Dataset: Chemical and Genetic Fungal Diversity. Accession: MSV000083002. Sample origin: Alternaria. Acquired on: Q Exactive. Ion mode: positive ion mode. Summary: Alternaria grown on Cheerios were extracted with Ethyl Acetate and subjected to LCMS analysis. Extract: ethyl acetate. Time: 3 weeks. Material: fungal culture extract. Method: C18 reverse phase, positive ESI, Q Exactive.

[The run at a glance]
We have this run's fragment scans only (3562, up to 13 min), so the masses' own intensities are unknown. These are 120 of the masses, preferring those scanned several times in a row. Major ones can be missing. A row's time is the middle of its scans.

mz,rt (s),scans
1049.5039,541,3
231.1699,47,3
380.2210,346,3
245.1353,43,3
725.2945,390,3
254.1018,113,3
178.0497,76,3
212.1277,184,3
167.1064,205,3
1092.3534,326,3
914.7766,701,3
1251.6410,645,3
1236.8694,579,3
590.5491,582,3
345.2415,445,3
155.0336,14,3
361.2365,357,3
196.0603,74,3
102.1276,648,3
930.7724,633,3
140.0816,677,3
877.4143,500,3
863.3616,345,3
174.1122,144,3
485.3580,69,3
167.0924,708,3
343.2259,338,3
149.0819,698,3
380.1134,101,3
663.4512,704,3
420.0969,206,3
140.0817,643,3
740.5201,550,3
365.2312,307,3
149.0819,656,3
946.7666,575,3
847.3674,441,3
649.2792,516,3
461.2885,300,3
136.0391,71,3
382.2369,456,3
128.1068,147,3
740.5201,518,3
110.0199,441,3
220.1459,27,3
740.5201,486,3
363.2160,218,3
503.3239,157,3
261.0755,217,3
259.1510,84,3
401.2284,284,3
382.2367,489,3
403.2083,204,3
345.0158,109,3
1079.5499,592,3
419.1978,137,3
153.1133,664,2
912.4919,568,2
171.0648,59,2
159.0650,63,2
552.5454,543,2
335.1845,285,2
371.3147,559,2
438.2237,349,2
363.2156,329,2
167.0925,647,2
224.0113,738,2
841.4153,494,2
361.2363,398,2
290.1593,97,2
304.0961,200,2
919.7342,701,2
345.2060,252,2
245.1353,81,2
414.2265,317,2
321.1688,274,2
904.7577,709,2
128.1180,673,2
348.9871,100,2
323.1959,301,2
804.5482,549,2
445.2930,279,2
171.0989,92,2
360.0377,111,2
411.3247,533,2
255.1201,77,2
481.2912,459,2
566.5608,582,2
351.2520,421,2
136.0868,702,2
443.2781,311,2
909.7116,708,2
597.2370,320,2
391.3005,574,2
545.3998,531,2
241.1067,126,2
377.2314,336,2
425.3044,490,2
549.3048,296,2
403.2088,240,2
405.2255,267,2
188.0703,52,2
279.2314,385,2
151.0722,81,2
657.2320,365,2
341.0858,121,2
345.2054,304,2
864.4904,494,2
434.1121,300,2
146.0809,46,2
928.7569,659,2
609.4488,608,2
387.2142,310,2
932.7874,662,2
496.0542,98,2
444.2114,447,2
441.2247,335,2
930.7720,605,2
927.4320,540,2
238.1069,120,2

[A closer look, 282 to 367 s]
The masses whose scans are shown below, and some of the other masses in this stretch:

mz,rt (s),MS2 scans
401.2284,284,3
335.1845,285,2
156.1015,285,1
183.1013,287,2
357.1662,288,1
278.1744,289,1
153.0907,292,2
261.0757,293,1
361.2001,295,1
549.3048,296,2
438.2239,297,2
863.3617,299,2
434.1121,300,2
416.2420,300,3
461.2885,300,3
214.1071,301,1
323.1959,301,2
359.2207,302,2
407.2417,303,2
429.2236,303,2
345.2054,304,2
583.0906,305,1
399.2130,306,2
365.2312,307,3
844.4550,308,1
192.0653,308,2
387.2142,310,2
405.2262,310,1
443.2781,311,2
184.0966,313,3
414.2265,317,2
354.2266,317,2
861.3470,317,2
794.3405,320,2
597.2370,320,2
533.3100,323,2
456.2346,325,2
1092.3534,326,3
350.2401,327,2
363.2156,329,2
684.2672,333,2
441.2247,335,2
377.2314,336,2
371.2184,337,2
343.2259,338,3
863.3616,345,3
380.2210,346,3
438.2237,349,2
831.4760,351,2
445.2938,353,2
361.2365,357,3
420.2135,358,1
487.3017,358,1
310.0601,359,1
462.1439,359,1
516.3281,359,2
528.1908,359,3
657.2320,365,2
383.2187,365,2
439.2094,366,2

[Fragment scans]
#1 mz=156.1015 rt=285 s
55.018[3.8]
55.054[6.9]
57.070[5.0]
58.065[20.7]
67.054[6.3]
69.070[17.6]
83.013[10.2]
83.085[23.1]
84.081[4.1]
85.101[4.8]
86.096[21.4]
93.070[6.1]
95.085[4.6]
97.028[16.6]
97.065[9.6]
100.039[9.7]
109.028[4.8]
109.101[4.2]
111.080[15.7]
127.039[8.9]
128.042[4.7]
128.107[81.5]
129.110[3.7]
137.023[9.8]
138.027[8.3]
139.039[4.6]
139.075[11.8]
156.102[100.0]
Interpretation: The ion is C8H14NO2+.

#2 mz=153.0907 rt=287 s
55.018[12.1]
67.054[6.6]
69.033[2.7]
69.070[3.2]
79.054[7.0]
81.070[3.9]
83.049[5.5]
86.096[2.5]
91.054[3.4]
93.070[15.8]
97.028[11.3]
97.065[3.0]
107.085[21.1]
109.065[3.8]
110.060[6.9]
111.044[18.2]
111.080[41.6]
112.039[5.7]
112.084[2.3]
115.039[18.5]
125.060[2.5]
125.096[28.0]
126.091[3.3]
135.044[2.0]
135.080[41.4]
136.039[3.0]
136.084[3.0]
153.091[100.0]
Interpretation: The ion is C9H13O2+.

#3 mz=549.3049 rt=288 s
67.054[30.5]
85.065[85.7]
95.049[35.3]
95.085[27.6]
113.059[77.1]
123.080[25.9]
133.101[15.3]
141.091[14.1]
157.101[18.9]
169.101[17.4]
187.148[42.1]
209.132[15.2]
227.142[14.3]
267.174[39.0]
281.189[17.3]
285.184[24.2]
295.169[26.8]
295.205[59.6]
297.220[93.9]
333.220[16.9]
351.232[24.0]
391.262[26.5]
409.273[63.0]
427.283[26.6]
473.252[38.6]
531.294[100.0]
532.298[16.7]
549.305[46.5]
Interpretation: The ion is C30H45O9+. Likely class: Steroids and steroid derivatives.

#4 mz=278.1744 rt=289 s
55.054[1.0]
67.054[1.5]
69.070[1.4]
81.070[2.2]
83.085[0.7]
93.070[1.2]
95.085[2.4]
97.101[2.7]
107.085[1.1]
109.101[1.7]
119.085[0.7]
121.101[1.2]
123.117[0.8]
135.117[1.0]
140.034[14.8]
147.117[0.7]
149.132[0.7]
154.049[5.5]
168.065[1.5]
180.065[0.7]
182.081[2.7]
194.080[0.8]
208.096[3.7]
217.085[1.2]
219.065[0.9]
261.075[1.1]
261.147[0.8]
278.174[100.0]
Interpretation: The ion is C16H24NO3+.

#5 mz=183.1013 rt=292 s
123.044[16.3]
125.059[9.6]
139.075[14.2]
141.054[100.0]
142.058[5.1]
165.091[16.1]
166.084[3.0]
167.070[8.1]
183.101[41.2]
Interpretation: Level 3: related to the [M+H]+ ion of 2-Methyl-5-(prop-1-en-2-yl)cyclohex-3-enone, C=C(C)C1C=CC(C)C(=O)C1, with +O2 (+31.9898 Da). So [M+H]+ of C10H14O3. The link is tentative.

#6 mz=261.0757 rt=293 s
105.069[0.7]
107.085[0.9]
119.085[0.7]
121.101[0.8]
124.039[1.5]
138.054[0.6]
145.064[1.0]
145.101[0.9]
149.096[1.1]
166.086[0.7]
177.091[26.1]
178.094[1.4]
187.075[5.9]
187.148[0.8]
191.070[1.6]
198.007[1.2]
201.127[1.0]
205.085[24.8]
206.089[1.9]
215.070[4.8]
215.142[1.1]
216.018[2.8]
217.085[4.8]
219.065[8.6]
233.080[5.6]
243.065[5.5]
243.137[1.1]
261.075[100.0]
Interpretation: C14H13O5+; most likely C14H12O5 as [M+H]+. No structure assigned.
Ranked candidates for C14H12O5 [M+H]+:
  COc1cc(O)c2c(=O)oc3c(c2c1)C(=O)CC3C (0.06)
  1-deoxyrubralactone, COc1cc(O)c2c(=O)oc3c(c2c1)C(C)CC3=O (0.06)
  6-hydroxy-2,3,8-trimethyl-4-oxochromene-5,7-dicarbaldehyde, Cc1oc2c(C)c(C=O)c(O)c(C=O)c2c(=O)c1C (0.04)
  none of these (0.84)

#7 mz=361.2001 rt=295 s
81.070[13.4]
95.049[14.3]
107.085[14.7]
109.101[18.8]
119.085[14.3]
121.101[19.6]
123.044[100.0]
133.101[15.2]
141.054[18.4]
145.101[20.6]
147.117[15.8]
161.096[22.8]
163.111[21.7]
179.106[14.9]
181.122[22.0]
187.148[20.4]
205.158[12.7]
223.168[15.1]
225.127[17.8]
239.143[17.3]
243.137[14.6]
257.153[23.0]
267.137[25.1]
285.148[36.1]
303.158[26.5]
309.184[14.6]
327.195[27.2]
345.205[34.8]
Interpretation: The ion is C21H29O5+.

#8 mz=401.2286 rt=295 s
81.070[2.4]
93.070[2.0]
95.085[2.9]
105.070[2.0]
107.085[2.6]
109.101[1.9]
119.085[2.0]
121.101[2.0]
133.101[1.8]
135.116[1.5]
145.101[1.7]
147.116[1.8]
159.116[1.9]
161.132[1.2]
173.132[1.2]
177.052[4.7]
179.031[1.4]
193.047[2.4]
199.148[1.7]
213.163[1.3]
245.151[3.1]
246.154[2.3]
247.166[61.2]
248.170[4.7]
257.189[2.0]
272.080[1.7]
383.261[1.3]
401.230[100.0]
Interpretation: C22H34NaO5+; most likely C22H34O5 as [M+Na]+. No structure assigned.

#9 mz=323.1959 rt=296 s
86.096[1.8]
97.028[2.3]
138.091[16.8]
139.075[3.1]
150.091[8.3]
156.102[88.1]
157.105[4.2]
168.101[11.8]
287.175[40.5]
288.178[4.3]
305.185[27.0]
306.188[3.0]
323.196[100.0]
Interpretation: Best ion formula, uncertain: C17H27N2O4+.

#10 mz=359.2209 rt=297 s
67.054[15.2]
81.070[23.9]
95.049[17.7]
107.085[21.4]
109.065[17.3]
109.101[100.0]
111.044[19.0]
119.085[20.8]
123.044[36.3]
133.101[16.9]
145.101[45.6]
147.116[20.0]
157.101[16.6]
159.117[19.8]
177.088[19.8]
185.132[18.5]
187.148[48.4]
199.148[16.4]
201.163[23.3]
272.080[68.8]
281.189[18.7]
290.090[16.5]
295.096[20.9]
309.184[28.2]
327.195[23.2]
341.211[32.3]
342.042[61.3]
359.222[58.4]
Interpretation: The ion is C22H31O4+. Likely class: Prenol lipids.

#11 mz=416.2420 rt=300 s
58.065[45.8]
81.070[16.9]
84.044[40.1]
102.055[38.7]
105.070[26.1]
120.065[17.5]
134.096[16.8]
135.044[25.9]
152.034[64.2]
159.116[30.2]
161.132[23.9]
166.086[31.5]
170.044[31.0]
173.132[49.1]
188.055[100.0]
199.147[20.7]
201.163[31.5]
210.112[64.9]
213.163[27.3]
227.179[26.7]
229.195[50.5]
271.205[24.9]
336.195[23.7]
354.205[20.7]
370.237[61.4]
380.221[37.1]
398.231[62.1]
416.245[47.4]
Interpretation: C24H34NO5+; most likely C24H33NO5 as [M+H]+. No structure assigned.

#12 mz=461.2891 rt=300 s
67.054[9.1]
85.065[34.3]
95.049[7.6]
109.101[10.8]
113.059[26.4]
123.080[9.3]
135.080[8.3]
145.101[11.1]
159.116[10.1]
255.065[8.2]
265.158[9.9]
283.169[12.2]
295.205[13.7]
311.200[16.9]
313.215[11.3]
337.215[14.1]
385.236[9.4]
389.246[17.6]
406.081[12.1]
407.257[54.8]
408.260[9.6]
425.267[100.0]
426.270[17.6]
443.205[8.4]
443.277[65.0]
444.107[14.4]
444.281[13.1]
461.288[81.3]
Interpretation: The ion is C27H41O6+.

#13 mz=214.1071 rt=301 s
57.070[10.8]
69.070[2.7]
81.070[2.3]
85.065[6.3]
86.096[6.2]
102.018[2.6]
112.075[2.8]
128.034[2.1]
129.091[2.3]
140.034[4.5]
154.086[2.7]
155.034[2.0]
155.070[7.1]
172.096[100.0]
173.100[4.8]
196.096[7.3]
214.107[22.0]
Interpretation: The ion is C10H16NO4+.

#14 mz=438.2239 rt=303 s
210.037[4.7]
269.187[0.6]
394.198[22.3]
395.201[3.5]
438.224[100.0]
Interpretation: C24H33NNaO5+; most likely C24H33NO5 as [M+Na]+. No structure assigned.

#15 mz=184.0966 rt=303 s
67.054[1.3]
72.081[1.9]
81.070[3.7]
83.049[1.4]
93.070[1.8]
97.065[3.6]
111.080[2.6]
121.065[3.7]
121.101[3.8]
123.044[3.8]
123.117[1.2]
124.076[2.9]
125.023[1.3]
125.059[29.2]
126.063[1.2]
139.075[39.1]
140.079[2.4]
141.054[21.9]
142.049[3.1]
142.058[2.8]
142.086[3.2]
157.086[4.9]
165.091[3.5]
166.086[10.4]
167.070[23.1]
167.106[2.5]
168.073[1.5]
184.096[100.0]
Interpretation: C9H14NO3+; most likely C9H13NO3 as [M+H]+. No structure assigned.
Ranked candidates for C9H13NO3 [M+H]+:
  3-Aipta, CC(=O)C1=C(O)C(C(C)C)NC1=O (0.20)
  none of these (0.80)

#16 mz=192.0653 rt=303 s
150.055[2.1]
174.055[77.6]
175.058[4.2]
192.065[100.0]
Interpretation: The ion is C10H10NO3+.

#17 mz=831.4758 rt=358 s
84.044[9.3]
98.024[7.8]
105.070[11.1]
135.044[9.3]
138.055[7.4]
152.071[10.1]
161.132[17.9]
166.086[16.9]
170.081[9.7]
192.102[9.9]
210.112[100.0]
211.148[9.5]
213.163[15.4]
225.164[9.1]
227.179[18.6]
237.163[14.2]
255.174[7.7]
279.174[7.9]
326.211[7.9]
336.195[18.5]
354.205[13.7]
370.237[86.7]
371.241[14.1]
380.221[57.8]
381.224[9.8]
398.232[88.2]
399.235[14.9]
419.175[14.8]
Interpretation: Best ion formula, uncertain: C48H67N2O10+.

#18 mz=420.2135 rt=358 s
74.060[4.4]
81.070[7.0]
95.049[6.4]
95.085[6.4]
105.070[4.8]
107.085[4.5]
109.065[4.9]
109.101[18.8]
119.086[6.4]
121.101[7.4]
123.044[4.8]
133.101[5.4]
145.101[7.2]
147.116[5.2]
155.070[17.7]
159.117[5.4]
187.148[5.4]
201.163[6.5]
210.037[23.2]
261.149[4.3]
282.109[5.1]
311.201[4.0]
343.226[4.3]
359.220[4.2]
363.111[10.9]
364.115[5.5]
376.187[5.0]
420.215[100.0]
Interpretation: Best ion formula, uncertain: C24H31NNaO4+. Possibly formed in the source.

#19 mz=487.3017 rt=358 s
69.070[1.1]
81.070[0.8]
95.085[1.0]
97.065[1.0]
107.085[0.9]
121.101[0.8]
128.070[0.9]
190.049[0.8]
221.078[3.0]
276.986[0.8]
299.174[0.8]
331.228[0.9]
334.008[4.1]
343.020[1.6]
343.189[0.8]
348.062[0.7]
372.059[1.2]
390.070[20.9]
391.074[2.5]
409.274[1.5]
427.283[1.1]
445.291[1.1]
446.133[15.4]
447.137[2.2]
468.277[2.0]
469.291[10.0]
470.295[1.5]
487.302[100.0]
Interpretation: Losses from the precursor: H2O to 469.291. C27H44NaO6+; most likely C27H44O6 as [M+Na]+. No structure assigned.

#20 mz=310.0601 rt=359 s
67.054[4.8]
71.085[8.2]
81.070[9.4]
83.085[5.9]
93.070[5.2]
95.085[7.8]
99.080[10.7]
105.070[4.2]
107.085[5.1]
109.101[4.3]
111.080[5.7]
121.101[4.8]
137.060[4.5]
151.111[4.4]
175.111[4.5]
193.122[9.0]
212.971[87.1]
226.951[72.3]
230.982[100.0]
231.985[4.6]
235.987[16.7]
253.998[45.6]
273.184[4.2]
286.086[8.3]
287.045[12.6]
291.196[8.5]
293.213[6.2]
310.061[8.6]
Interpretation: Reads as inorganic or metal-containing ion.

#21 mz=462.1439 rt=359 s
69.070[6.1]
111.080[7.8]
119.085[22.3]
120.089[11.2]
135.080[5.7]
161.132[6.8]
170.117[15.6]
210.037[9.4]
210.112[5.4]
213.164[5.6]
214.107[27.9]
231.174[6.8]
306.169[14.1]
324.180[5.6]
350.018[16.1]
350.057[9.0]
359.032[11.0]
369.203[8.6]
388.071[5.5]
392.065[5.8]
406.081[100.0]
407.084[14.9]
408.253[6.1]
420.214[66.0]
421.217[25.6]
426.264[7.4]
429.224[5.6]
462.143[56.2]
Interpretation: Losses from the precursor: C4H8 to 406.081. By mass alone: 170.117 C9H16NO2+, 161.132 C12H17+, 119.085 C9H11+, 111.080 C7H11O+, 69.070 C5H9+.

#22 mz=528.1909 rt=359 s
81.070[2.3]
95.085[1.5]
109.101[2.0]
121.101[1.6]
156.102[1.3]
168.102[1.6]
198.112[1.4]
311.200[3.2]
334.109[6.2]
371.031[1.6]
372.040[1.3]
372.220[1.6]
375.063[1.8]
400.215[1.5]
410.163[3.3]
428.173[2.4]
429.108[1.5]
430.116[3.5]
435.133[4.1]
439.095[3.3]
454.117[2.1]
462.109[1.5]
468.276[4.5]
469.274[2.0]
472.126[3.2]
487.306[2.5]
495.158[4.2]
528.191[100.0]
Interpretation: [M+Na]+ of C29H24FN7O; best candidate, uncertain: Adavivint, CC(C)CC(=O)Nc1cncc(-c2ccc3[nH]nc(-c4nc5c(-c6cccc(F)c6)cncc5[nH]4)c3c2)c1.
Ranked candidates for C29H24FN7O [M+Na]+:
  Adavivint, CC(C)CC(=O)Nc1cncc(-c2ccc3[nH]nc(-c4nc5c(-c6cccc(F)c6)cncc5[nH]4)c3c2)c1 (0.57)
  none of these (0.43)

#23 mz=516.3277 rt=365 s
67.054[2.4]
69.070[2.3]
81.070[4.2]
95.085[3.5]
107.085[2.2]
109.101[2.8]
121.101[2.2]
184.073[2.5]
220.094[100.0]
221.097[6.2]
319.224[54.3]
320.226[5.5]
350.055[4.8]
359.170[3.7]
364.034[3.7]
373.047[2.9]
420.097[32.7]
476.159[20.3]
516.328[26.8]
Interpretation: C28H47NNaO6+; most likely C28H47NO6 as [M+Na]+. No structure assigned.

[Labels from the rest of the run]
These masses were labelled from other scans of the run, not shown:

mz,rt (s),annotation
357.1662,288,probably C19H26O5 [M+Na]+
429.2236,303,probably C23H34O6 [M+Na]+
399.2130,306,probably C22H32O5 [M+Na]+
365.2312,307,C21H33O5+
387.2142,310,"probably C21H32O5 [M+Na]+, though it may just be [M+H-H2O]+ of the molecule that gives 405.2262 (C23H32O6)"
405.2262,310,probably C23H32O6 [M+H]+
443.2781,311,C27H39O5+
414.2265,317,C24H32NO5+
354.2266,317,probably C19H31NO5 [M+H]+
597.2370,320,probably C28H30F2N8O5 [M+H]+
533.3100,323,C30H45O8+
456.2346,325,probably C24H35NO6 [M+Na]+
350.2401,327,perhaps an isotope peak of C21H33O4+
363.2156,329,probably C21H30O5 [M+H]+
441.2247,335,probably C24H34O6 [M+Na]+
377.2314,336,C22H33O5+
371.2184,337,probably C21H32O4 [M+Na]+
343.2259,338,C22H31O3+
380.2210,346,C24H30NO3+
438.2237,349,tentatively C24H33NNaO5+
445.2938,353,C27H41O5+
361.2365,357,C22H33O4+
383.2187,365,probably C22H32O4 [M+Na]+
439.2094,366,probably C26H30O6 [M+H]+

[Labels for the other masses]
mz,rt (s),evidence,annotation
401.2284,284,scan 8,probably C22H34O5 [M+Na]+
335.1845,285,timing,probably [M+H]+ of the molecule that gives 357.1662 (C19H26O5)
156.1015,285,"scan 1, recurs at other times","C8H14NO2+ (perhaps background, or a peak's tail)"
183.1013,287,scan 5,probably C10H14O3 [M+H]+
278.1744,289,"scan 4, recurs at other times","C16H24NO3+ (perhaps background, or a peak's tail)"
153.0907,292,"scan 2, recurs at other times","C9H13O2+ (perhaps background, or a peak's tail)"
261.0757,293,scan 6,probably C14H12O5 [M+H]+
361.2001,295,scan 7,C21H29O5+
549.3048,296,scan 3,C30H45O9+
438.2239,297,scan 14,probably C24H33NO5 [M+Na]+
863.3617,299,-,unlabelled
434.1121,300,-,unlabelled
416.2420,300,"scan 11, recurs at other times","probably C24H33NO5 [M+H]+ (perhaps background, or a peak's tail)"
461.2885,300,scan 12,C27H41O6+
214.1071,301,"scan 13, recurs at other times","C10H16NO4+ (perhaps background, or a peak's tail)"
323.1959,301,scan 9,tentatively C17H27N2O4+
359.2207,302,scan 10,C22H31O4+
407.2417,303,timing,probably [M+H]+ of the molecule that gives 429.2236 (C23H34O6)
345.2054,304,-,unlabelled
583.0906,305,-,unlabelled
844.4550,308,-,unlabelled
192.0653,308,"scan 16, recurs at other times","C10H10NO3+ (perhaps background, or a peak's tail)"
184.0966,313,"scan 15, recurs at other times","probably C9H13NO3 [M+H]+ (perhaps background, or a peak's tail)"
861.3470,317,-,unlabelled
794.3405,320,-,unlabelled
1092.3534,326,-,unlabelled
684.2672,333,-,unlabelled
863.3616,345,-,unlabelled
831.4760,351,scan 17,tentatively C48H67N2O10+
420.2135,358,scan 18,tentatively C24H31NNaO4+
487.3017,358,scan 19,probably C27H44O6 [M+Na]+
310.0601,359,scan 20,probably an inorganic or metal-containing ion
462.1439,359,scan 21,unlabelled
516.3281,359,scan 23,probably C28H47NO6 [M+Na]+
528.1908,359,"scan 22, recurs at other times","tentatively Adavivint, C29H24FN7O [M+Na]+ (perhaps background, or a peak's tail)"
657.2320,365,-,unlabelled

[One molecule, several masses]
- At 288 s, 2 masses probably come from one molecule, C19H26O5: 357.1662 [M+Na]+ and 335.1845 [M+H]+.
- At 303 s, 2 masses probably come from one molecule, C23H34O6: 429.2236 [M+Na]+ and 407.2417 [M+H]+.